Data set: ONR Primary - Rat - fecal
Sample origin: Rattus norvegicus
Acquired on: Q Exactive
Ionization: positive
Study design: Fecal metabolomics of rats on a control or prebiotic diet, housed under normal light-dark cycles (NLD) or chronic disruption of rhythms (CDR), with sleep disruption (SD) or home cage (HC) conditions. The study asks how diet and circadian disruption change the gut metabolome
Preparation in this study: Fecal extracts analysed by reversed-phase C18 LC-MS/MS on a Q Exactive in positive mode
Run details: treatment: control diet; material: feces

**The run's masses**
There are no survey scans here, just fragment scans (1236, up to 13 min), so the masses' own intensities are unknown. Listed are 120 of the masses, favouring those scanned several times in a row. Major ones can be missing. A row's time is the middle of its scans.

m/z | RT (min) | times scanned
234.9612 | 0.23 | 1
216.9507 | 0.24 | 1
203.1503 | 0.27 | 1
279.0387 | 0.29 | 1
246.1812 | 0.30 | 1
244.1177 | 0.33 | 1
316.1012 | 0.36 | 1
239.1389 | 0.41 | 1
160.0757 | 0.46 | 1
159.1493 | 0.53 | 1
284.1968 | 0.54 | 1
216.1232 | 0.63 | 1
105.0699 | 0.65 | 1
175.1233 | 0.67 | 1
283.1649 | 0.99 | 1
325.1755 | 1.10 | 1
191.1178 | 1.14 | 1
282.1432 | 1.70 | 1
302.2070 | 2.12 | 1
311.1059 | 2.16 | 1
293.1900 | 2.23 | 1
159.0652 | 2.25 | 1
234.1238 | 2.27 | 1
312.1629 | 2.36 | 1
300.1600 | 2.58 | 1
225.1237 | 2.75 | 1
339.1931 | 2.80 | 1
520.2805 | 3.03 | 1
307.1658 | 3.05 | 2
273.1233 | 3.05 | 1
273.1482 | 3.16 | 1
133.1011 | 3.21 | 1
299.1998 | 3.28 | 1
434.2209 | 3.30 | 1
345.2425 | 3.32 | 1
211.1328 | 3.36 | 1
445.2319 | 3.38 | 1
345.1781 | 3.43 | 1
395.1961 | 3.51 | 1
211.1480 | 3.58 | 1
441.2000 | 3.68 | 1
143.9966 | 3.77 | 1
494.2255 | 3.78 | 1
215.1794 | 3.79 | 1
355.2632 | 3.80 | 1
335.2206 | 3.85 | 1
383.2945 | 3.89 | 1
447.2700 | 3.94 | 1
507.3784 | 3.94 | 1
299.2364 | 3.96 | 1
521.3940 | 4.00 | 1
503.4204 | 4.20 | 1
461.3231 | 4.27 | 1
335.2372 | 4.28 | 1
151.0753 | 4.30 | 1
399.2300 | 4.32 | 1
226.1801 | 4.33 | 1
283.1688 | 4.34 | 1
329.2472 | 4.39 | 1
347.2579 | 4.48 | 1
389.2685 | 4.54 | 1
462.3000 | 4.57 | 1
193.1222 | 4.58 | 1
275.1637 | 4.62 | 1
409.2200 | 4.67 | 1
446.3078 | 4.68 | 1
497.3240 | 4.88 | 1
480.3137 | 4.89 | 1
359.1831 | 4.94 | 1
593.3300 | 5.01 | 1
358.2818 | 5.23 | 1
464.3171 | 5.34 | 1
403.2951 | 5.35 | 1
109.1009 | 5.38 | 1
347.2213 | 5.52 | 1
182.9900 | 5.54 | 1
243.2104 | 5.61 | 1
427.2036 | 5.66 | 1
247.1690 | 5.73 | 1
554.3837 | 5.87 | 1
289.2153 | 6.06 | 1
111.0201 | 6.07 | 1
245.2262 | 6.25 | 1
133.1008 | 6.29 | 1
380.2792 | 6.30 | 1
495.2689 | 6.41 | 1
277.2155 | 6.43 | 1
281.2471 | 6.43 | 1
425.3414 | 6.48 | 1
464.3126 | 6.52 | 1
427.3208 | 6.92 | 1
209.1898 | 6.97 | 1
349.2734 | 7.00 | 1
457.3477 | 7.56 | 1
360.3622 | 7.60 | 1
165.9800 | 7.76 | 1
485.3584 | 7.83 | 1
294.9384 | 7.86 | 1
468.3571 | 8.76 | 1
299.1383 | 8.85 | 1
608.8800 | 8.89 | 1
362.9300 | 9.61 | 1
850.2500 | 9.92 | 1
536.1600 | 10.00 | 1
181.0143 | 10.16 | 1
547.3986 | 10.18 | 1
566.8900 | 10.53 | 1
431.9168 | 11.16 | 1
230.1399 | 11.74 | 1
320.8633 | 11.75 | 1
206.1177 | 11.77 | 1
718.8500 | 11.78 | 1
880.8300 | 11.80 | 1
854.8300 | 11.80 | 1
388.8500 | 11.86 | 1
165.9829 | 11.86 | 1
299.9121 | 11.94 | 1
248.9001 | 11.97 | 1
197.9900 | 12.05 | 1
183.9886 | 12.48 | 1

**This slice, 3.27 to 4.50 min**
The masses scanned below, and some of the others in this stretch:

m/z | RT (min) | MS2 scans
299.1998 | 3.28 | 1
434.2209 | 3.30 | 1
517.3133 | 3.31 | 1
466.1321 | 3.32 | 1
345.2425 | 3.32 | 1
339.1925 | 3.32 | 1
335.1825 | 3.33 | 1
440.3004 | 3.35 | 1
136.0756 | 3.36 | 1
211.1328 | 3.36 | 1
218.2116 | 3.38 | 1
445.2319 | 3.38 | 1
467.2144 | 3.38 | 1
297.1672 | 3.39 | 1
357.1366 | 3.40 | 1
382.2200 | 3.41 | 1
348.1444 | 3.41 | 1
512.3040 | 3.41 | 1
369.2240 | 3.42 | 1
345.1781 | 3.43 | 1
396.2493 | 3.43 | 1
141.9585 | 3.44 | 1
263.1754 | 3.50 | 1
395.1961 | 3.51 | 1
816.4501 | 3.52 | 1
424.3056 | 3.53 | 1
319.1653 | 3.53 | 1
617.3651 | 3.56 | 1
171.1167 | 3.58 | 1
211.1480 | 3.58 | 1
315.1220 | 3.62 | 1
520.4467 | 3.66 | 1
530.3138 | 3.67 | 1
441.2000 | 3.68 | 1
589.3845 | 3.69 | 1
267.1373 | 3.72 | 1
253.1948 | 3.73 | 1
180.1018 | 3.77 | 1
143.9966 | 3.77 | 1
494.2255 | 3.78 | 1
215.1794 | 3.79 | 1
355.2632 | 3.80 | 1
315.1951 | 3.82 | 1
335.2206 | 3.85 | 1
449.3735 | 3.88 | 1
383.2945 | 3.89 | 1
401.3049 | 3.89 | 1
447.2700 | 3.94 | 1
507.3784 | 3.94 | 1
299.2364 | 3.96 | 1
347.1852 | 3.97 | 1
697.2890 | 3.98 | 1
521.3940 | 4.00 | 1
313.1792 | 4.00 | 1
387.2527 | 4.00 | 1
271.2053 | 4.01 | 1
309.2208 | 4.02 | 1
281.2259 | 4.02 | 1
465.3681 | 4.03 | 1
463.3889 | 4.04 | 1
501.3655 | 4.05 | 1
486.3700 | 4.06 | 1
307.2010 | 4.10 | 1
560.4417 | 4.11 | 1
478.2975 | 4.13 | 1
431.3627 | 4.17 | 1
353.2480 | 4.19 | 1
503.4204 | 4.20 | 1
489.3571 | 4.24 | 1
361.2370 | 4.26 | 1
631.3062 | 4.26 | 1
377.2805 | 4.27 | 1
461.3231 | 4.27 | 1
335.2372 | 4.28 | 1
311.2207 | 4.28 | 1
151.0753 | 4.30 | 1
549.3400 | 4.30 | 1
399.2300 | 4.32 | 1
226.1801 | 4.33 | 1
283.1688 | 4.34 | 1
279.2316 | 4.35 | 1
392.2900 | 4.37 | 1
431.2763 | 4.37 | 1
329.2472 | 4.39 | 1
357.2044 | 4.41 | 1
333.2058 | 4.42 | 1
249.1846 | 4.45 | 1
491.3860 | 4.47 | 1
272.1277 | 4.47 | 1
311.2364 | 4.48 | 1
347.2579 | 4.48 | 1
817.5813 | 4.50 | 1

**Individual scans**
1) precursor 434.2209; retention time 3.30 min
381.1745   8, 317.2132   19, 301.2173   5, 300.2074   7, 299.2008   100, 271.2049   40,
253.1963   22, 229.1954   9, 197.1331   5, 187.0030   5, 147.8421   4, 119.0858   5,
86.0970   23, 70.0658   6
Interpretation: By mass alone: 86.0970 C5H12N+, 70.0658 C4H8N+. Possible markers: 86.0970 (leucine or isoleucine immonium).

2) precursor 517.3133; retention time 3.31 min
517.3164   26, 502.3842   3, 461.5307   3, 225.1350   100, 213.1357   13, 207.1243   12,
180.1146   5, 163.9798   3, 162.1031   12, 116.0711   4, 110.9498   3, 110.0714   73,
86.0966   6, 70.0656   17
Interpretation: Ranked ion formulas (unconfirmed): C26H41N6O5+ 0.11. By mass alone: 110.0714 C5H8N3+, 86.0966 C5H12N+, 70.0656 C4H8N+. Possible markers: 110.0714 (histidine immonium), 70.0656 (proline immonium).

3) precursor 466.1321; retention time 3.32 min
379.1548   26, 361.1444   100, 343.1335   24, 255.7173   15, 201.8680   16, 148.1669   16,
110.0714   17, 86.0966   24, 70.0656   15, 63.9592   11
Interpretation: Ranked ion formulas (unconfirmed): C26H20N5O2S+ 0.09. By mass alone: 110.0714 C5H8N3+, 86.0966 C5H12N+, 70.0656 C4H8N+. Possible markers: 110.0714 (histidine immonium), 86.0966 (leucine or isoleucine immonium), 70.0656 (proline immonium).

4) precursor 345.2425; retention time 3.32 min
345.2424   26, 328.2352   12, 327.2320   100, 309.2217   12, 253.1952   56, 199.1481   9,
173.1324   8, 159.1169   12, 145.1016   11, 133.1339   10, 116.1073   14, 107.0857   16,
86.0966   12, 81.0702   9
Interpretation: Mass differences fit H2O to 327.2320, 2 H2O to 309.2217. By mass alone: 173.1324 C13H17+, 159.1169 C12H15+, 145.1016 C11H13+, 133.1339 C6H17N2O+, 116.1073 C6H14NO+, 107.0857 C8H11+, 86.0966 C5H12N+, 81.0702 C6H9+.

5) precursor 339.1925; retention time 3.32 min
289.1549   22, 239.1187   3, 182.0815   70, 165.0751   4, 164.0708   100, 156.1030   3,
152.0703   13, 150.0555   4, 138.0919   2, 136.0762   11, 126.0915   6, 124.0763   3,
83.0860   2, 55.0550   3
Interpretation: The ion is C20H28NaO3+. This ion alone may not settle the call. Some main peaks are unassigned, so the spectrum may be mixed.

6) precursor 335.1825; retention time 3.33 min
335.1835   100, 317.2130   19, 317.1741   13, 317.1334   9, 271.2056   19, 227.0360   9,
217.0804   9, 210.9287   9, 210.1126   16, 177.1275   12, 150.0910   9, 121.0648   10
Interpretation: Ion formula probably C17H28NaO5+. A better scan would help confirm this.

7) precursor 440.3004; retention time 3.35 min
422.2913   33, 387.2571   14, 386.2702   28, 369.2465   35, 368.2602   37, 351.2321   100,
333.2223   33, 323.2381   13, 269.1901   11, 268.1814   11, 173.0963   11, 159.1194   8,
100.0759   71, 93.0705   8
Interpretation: Ion formula probably C24H42NO6+.
Peak formulas, by exact mass: 422.2913: C24H40NO5+ (H2O lost); 386.2702: C24H36NO3+ (3 H2O lost); 368.2602: C24H34NO2+; 351.2321: C24H31O2+; 323.2381: C23H31O+; 173.0963: C12H13O+; 93.0705: C7H9+

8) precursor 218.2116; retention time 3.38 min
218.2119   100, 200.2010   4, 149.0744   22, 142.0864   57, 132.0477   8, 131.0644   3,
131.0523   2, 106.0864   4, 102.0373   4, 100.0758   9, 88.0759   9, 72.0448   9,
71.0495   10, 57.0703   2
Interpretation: The ion is C12H28NO2+.

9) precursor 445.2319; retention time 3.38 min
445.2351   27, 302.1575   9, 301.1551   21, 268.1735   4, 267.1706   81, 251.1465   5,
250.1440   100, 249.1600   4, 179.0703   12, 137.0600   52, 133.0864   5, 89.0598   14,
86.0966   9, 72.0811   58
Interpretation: [M+H]+ of C24H32N2O6; best candidate, uncertain: JBIR-94, COc1cc(CCC(=O)NCCCCNC(=O)CCc2ccc(O)c(OC)c2)ccc1O.
Chance of each structure for C24H32N2O6 [M+H]+: JBIR-94, COc1cc(CCC(=O)NCCCCNC(=O)CCc2ccc(O)c(OC)c2)ccc1O: 0.68; not listed: 0.32
Peak formulas, by exact mass: 445.2351: C24H33N2O6+ (precursor); 301.1551: C17H21N2O3+; 267.1706: C14H23N2O3+; 250.1440: C14H20NO3+; 179.0703: C10H11O3+; 137.0600: C8H9O2+; 86.0966: C5H12N+; 72.0811: C4H10N+

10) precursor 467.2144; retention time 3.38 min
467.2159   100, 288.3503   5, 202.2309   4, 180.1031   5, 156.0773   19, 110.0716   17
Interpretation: Elutes with scan 9, and the two masses fit one molecule, C24H32N2O6, as [M+H]+ there and [M+Na]+ here. That would make the ion C24H32N2NaO6+.

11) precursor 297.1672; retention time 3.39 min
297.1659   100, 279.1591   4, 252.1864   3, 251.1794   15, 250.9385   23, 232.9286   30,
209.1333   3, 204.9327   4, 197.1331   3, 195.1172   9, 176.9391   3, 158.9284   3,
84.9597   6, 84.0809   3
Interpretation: Likely inorganic or metal-containing ion. A better scan would help confirm this.

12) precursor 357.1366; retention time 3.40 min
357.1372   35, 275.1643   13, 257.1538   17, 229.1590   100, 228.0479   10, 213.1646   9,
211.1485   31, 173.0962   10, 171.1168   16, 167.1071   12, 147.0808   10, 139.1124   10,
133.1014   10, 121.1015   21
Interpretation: Likely formula C17H24O6S ([M+H]+, ion C17H25O6S+).
Peak formulas, by exact mass: 357.1372: C17H25O6S+ (precursor); 275.1643: C17H23O3+ (H2O3S lost); 257.1538: C17H21O2+; 229.1590: C16H21O+; 213.1646: C16H21+; 211.1485: C16H19+; 173.0962: C12H13O+; 171.1168: C13H15+; 167.1071: C10H15O2+; 147.0808: C10H11O+; 139.1124: C9H15O+; 133.1014: C10H13+; 121.1015: C9H13+

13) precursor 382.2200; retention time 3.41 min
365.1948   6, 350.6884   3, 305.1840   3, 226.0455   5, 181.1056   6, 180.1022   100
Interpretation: Ion formula probably C20H32NO6+. A better scan would help confirm this.
Chance of each structure for C20H28O6 [M+NH4]+: 3b,8a-Dihydroxy-6b-angeloyloxy-7(11)-eremophilen-12,8-olide, CC=C(C)C(=O)OC1C2=C(C)C(=O)OC2(O)CC2CCC(O)C(C)C21C: 0.11; not listed: 0.89
Peak formulas, by exact mass: 365.1948: C20H29O6+ (NH3 lost); 180.1022: C10H14NO2+

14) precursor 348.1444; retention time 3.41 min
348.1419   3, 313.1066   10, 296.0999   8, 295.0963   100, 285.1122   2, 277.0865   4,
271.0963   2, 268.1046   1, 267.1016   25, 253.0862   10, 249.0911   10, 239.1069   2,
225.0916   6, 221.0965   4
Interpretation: The ion is C18H22NO6+.
Peak formulas, by exact mass: 348.1419: C18H22NO6+ (precursor); 313.1066: C18H17O5+ (H2O + NH3 lost); 295.0963: C18H15O4+ (2 H2O + NH3 lost); 267.1016: C17H15O3+; 253.0862: C16H13O3+; 249.0911: C17H13O2+; 225.0916: C15H13O2+

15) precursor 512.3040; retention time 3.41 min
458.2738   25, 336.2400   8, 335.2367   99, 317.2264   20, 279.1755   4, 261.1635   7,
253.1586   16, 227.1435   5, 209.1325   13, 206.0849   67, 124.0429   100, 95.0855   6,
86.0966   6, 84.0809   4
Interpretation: Likely formula C27H45NO6S ([M+H]+, ion C27H46NO6S+).
Chance of each structure for C27H45NO6S [M+H]+: CC(CCC(=O)NCCS(C)(=O)=O)C1CCC2C3C(=O)CC4CC(O)CCC4(C)C3CC(O)C12C (in silico): 0.18; not listed: 0.82
Peak formulas, by exact mass: 458.2738: C27H40NO3S+ (3 H2O lost); 335.2367: C24H31O+; 317.2264: C24H29+; 279.1755: C20H23O+; 261.1635: C20H21+; 253.1586: C18H21O+; 227.1435: C16H19O+; 209.1325: C16H17+; 206.0849: C8H16NO3S+; 124.0429: C3H10NO2S+; 95.0855: C7H11+; 86.0966: C5H12N+; 84.0809: C5H10N+

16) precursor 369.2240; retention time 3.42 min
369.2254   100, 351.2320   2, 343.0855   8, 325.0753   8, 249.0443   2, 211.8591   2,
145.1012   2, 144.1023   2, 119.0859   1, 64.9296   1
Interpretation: By mass alone: 145.1012 C11H13+, 144.1023 C7H14NO2+, 119.0859 C9H11+.

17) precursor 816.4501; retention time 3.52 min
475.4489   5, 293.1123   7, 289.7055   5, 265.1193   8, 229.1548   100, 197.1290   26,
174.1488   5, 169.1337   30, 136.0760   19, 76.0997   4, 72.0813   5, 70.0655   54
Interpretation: Likely formula C40H61N7O11 ([M+H]+, ion C40H62N7O11+).
Peak formulas, by exact mass: 229.1548: C11H21N2O3+; 197.1290: C10H17N2O2+; 174.1488: C9H20NO2+; 169.1337: C9H17N2O+; 136.0760: C8H10NO+; 72.0813: C4H10N+; 70.0655: C4H8N+

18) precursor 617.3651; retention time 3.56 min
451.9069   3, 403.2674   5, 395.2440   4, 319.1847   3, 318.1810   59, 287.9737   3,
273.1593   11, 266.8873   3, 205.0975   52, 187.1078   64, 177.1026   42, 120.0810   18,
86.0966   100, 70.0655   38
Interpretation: Likely formula C31H48N6O7 ([M+H]+, ion C31H49N6O7+).
Peak formulas, by exact mass: 403.2674: C17H35N6O5+; 318.1810: C17H24N3O3+; 273.1593: C16H21N2O2+; 205.0975: C11H13N2O2+; 187.1078: C8H15N2O3+; 177.1026: C10H13N2O+; 120.0810: C8H10N+; 86.0966: C5H12N+; 70.0655: C4H8N+

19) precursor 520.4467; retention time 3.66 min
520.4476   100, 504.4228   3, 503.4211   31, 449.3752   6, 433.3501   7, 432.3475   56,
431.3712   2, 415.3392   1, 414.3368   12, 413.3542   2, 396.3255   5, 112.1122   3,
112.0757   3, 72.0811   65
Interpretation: Likely formula C31H57N3O3 ([M+H]+, ion C31H58N3O3+).
Chance of each structure for C31H57N3O3 [M+H]+: CC(CCC(=O)NCCCNCCCCN)C1CCC2C3CC(O)C4CC(O)CCC4(C)C3CCC12C (in silico): 0.13; CC(CCC(=O)NCCCCNCCCN)C1CCC2C3CCC4CC(O)CCC4(C)C3CC(O)C12C (in silico): 0.06; CC(CCC(=O)NCCCNCCCCN)C1CCC2C3C(O)CC4CC(O)CCC4(C)C3CCC12C (in silico): 0.03; not listed: 0.78
Peak formulas, by exact mass: 520.4476: C31H58N3O3+ (precursor); 503.4211: C31H55N2O3+ (NH3 lost); 449.3752: C27H49N2O3+ (C4H9N lost); 432.3475: C27H46NO3+ (C4H12N2 lost); 112.1122: C7H14N+; 112.0757: C6H10NO+; 72.0811: C4H10N+

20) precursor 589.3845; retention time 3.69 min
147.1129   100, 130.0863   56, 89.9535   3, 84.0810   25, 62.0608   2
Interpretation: Ranked ion formulas (unconfirmed): C33H53N2O7+ 0.69. If C33H53N2O7+: fragment formulas: 147.1129 C6H15N2O2+, 130.0863 C6H12NO2+, 84.0810 C5H10N+.

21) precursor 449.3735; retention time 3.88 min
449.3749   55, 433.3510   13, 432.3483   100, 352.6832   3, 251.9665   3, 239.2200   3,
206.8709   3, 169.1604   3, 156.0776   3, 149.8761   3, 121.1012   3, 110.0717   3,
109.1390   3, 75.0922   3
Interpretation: The ion is C27H49N2O3+.
Peak formulas, by exact mass: 449.3749: C27H49N2O3+ (precursor); 432.3483: C27H46NO3+ (NH3 lost)

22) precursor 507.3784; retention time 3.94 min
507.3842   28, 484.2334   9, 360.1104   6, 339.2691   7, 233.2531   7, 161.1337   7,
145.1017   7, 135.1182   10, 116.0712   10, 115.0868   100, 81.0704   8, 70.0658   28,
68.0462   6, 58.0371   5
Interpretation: Likely formula C29H50N2O5 ([M+H]+, ion C29H51N2O5+).
Peak formulas, by exact mass: 507.3842: C29H51N2O5+ (precursor); 145.1017: C11H13+; 116.0712: C5H10NO2+; 115.0868: C5H11N2O+; 81.0704: C6H9+; 70.0658: C4H8N+

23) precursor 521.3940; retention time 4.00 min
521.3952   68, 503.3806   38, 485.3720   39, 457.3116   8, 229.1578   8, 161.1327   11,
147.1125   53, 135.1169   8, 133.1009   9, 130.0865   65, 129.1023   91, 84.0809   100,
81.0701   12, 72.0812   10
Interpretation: Likely formula C30H52N2O5 ([M+H]+, ion C30H53N2O5+).
Peak formulas, by exact mass: 521.3952: C30H53N2O5+ (precursor); 485.3720: C30H49N2O3+ (2 H2O lost); 161.1327: C12H17+; 147.1125: C6H15N2O2+; 135.1169: C10H15+; 133.1009: C10H13+; 130.0865: C6H12NO2+; 129.1023: C6H13N2O+; 84.0809: C5H10N+; 81.0701: C6H9+; 72.0812: C4H10N+

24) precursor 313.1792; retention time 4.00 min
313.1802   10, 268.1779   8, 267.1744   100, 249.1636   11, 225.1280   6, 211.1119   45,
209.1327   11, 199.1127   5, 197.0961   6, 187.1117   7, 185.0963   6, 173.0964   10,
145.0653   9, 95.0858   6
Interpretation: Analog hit: 7-hydroxy-1,4a-dimethyl-9-oxo-7-propan-2-yl-2,3,4,4b,5,6,10,10a-octahydrophenanthrene-1-carboxylic acid | CC(C)C1(O)C=C2C(=O)CC3C(C)(C(=O)O)CCCC3(C)C2CC1 | [M+H-H2O]+ | delta -4.0313 | -H4. (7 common, 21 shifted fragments) Ion formula C20H25O3+. The link is tentative.
Peak formulas, by exact mass: 313.1802: C20H25O3+ (precursor); 267.1744: C19H23O+ (CH2O2 lost); 249.1636: C19H21+ (CH2O2 + H2O lost); 225.1280: C16H17O+ (C4H8O2 lost); 211.1119: C15H15O+; 209.1327: C16H17+; 197.0961: C14H13O+; 185.0963: C13H13O+; 145.0653: C10H9O+; 95.0858: C7H11+

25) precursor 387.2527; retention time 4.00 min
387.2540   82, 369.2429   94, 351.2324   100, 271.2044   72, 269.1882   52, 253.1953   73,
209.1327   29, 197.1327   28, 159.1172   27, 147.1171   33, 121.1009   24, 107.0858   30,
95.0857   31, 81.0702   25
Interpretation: The ion is C24H35O4+.
Peak formulas, by exact mass: 387.2540: C24H35O4+ (precursor); 369.2429: C24H33O3+ (H2O lost); 351.2324: C24H31O2+ (2 H2O lost); 253.1953: C19H25+; 209.1327: C16H17+; 197.1327: C15H17+; 159.1172: C12H15+; 147.1171: C11H15+; 121.1009: C9H13+; 107.0858: C8H11+; 95.0857: C7H11+; 81.0702: C6H9+

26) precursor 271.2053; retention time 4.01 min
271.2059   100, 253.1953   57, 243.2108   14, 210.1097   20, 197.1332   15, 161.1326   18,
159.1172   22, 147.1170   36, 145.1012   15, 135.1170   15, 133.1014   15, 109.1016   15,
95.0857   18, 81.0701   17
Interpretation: The ion is C19H27O+. Class: Steroids and steroid derivatives.
Peak formulas, by exact mass: 271.2059: C19H27O+ (precursor); 253.1953: C19H25+ (H2O lost); 243.2108: C18H27+ (CO lost); 197.1332: C15H17+ (C4H10O lost); 161.1326: C12H17+; 159.1172: C12H15+; 147.1170: C11H15+; 145.1012: C11H13+; 135.1170: C10H15+; 133.1014: C10H13+; 109.1016: C8H13+; 95.0857: C7H11+; 81.0701: C6H9+

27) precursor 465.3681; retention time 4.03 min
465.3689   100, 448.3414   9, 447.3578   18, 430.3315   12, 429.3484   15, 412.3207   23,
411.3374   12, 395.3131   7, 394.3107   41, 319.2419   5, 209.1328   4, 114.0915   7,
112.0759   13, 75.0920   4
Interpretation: Level 3: C27H48N2O4 | [M+H]+ | 1,3-diaminopropane-CA or isomer | CC(CCC(=O)NCCCN)C1CCC2C3C(O)CC4CC(O)CCC4(C)C3CC(O)C12C.
Peak formulas, by exact mass: 465.3689: C27H49N2O4+ (precursor); 448.3414: C27H46NO4+ (NH3 lost); 430.3315: C27H44NO3+ (H2O + NH3 lost); 412.3207: C27H42NO2+ (2 H2O + NH3 lost); 411.3374: C27H43N2O+ (3 H2O lost); 394.3107: C27H40NO+; 319.2419: C24H31+; 209.1328: C16H17+; 114.0915: C6H12NO+; 112.0759: C6H10NO+; 75.0920: C3H11N2+

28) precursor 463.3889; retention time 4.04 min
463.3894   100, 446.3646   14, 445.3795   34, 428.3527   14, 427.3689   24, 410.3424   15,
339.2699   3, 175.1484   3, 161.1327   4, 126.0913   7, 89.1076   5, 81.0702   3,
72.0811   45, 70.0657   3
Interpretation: Likely formula C28H50N2O3 ([M+H]+, ion C28H51N2O3+).
Peak formulas, by exact mass: 463.3894: C28H51N2O3+ (precursor); 446.3646: C28H48NO3+ (NH3 lost); 445.3795: C28H49N2O2+ (H2O lost); 428.3527: C28H46NO2+ (H2O + NH3 lost); 427.3689: C28H47N2O+ (2 H2O lost); 410.3424: C28H44NO+ (2 H2O + NH3 lost); 175.1484: C13H19+; 161.1327: C12H17+; 126.0913: C7H12NO+; 89.1076: C4H13N2+; 81.0702: C6H9+; 72.0811: C4H10N+; 70.0657: C4H8N+

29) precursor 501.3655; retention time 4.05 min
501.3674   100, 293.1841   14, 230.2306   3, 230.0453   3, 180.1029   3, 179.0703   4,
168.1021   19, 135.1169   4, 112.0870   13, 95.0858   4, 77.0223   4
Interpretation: Likely Putrescine-CA, CC(CCC(=O)NCCCCN)C1CCC2C3C(O)CC4CC(O)CCC4(C)C3CC(O)C12C or a close isomer (C28H50N2O4, [M+Na]+). Class: Steroids and steroid derivatives. This ion alone may not settle the call.
Peak formulas, by exact mass: 501.3674: C28H50N2NaO4+ (precursor); 293.1841: C14H26N2NaO3+; 180.1029: C10H14NO2+; 179.0703: C10H11O3+; 168.1021: C9H14NO2+; 135.1169: C10H15+; 95.0858: C7H11+

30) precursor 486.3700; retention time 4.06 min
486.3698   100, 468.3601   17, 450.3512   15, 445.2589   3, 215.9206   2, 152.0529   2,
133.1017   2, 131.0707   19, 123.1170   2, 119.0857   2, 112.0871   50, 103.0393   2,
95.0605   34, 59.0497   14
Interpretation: Likely formula C29H47N3O3 ([M+H]+, ion C29H48N3O3+). Class: Steroids and steroid derivatives.
Chance of each structure for C29H47N3O3 [M+H]+: CC(CCC(=O)NCCc1cnc[nH]1)C1CCC2C3CC(O)C4CC(O)CCC4(C)C3CCC12C (in silico): 0.10; not listed: 0.90
Peak formulas, by exact mass: 486.3698: C29H48N3O3+ (precursor); 468.3601: C29H46N3O2+ (H2O lost); 133.1017: C10H13+; 131.0707: C6H11O3+; 112.0871: C5H10N3+; 95.0605: C5H7N2+; 59.0497: C3H7O+

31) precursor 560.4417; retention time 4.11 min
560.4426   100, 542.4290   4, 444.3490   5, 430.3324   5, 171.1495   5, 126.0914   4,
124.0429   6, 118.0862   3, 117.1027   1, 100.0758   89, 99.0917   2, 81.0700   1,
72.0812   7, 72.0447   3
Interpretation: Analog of N-acetyl-spermidine-CDCA (CC(=O)NCCCCNCCCNC(=O)CCC(C)C1CCC2C3C(O)CC4CC(O)CCC4(C)C3CCC12C); mass difference -2.0157, -H2. 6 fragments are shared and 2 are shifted. Likely C33H57N3O4, observed as [M+H]+. Most simply two fewer hydrogens (one more ring or double bond), position undetermined. The link is tentative.
Peak formulas, by exact mass: 560.4426: C33H58N3O4+ (precursor); 444.3490: C28H46NO3+; 430.3324: C27H44NO3+; 171.1495: C9H19N2O+; 126.0914: C7H12NO+; 117.1027: C5H13N2O+; 100.0758: C5H10NO+; 99.0917: C5H11N2+; 81.0700: C6H9+; 72.0812: C4H10N+; 72.0447: C3H6NO+

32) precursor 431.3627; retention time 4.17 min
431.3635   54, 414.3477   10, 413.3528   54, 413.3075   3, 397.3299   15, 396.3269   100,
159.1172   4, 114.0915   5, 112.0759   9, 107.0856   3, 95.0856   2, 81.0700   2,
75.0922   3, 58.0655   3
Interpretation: Likely formula C27H46N2O2 ([M+H]+, ion C27H47N2O2+). Class: Steroids and steroid derivatives.
Peak formulas, by exact mass: 431.3635: C27H47N2O2+ (precursor); 413.3528: C27H45N2O+ (H2O lost); 396.3269: C27H42NO+ (H2O + NH3 lost); 159.1172: C12H15+; 114.0915: C6H12NO+; 112.0759: C6H10NO+

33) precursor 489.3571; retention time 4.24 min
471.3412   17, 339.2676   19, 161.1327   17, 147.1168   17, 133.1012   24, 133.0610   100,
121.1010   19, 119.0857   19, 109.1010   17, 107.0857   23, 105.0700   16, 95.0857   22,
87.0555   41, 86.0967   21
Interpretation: By mass alone: 161.1327 C12H17+, 147.1168 C11H15+, 133.1012 C10H13+, 121.1010 C9H13+, 119.0857 C9H11+, 109.1010 C8H13+, 107.0857 C8H11+, 105.0700 C8H9+, 95.0857 C7H11+, 87.0555 C3H7N2O+, 86.0967 C5H12N+. Possible markers: 86.0967 (leucine or isoleucine immonium).

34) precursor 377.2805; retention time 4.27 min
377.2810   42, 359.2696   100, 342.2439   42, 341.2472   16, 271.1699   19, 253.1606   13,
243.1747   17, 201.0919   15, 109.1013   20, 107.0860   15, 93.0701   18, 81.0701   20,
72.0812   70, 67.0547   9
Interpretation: Likely formula C22H36N2O3 ([M+H]+, ion C22H37N2O3+).
Peak formulas, by exact mass: 377.2810: C22H37N2O3+ (precursor); 359.2696: C22H35N2O2+ (H2O lost); 342.2439: C22H32NO2+ (H2O + NH3 lost); 243.1747: C17H23O+; 201.0919: C13H13O2+; 109.1013: C8H13+; 107.0860: C8H11+; 93.0701: C7H9+; 81.0701: C6H9+; 72.0812: C4H10N+; 67.0547: C5H7+

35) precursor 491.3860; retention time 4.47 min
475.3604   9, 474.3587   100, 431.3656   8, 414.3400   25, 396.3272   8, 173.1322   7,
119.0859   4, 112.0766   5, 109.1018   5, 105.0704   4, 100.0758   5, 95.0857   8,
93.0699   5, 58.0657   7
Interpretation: Ranked ion formulas (unconfirmed): C29H51N2O4+ 0.57. If C29H51N2O4+: fragments: 474.3587 C29H48NO4+, 431.3656 C27H47N2O2+, 396.3272 C27H42NO+, 173.1322 C13H17+, 112.0766 C6H10NO+, 109.1018 C8H13+, 105.0704 C8H9+, 100.0758 C5H10NO+, 95.0857 C7H11+, 93.0699 C7H9+, 58.0657 C3H8N+.

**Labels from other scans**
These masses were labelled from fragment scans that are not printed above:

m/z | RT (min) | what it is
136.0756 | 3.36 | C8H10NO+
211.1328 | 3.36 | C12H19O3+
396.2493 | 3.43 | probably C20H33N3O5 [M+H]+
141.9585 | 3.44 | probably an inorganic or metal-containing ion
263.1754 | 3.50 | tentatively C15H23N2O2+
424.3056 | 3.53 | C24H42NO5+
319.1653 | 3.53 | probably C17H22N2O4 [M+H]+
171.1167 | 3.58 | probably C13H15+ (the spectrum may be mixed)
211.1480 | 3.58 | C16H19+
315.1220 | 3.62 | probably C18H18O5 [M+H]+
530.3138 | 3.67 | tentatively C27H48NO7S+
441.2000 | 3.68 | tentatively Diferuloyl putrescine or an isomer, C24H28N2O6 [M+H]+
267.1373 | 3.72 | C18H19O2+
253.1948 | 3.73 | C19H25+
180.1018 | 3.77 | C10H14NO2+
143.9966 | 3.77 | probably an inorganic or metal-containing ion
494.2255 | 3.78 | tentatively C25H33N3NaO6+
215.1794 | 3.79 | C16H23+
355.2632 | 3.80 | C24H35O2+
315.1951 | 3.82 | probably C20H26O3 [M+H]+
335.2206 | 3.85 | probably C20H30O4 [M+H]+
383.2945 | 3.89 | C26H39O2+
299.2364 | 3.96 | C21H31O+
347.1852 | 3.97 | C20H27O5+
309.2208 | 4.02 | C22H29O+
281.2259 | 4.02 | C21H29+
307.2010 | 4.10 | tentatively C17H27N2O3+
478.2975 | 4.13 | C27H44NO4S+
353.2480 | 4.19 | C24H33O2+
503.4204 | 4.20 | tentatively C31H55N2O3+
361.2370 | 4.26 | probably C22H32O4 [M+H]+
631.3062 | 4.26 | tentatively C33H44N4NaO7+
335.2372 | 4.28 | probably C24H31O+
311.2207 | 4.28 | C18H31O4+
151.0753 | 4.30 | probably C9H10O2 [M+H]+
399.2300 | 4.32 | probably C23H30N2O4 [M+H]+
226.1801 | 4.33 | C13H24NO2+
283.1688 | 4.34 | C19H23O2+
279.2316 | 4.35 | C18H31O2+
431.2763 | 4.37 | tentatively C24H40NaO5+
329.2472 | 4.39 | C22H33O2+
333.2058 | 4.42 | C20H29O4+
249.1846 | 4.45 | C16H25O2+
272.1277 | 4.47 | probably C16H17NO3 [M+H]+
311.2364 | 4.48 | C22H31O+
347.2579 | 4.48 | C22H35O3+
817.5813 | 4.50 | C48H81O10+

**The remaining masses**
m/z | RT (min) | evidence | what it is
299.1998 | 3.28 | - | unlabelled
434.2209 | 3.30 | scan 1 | unlabelled
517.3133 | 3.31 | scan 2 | unlabelled
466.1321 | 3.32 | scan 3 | unlabelled
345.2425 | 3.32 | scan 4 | unlabelled
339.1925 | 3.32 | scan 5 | probably C20H28NaO3+ (the spectrum may be mixed)
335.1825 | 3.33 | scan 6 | tentatively C17H28NaO5+
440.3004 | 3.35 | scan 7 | tentatively C24H42NO6+
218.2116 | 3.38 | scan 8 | probably C12H28NO2+
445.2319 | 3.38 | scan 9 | tentatively JBIR-94, C24H32N2O6 [M+H]+
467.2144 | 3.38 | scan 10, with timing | probably [M+Na]+ of the molecule that gives 445.2319 (tentatively JBIR-94)
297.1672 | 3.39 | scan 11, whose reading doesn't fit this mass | unlabelled
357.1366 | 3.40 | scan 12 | probably C17H24O6S [M+H]+
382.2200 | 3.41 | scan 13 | tentatively C20H32NO6+
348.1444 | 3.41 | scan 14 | C18H22NO6+
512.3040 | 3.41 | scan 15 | probably C27H45NO6S [M+H]+
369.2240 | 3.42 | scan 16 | unlabelled
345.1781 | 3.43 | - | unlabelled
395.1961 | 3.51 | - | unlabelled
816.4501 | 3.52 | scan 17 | probably C40H61N7O11 [M+H]+
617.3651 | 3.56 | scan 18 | probably C31H48N6O7 [M+H]+
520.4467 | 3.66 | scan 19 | probably C31H57N3O3 [M+H]+
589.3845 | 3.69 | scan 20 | unlabelled
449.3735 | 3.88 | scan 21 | C27H49N2O3+
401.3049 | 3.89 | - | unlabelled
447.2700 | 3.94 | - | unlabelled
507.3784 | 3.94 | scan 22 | probably C29H50N2O5 [M+H]+
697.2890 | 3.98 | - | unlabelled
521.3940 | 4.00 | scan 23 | probably C30H52N2O5 [M+H]+
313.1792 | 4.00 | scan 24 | C20H25O3+
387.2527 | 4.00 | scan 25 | C24H35O4+
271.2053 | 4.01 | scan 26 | C19H27O+
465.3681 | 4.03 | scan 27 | tentatively 1,3-diaminopropane-CA or an isomer, C27H48N2O4 [M+H]+
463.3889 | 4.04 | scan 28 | probably C28H50N2O3 [M+H]+
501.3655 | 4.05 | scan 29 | likely Putrescine-CA or an isomer, C28H50N2O4 [M+Na]+
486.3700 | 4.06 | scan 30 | probably C29H47N3O3 [M+H]+
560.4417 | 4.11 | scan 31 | probably C33H57N3O4 [M+H]+
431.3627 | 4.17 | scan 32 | probably C27H46N2O2 [M+H]+
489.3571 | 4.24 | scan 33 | unlabelled
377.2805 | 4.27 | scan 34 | probably C22H36N2O3 [M+H]+
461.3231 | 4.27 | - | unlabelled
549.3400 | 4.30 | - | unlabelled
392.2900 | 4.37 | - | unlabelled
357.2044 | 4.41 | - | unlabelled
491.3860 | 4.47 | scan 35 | unlabelled

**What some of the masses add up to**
- At 3.38 min, 2 masses probably come from one molecule, tentatively JBIR-94 (C24H32N2O6): 445.2319 [M+H]+ and 467.2144 [M+Na]+.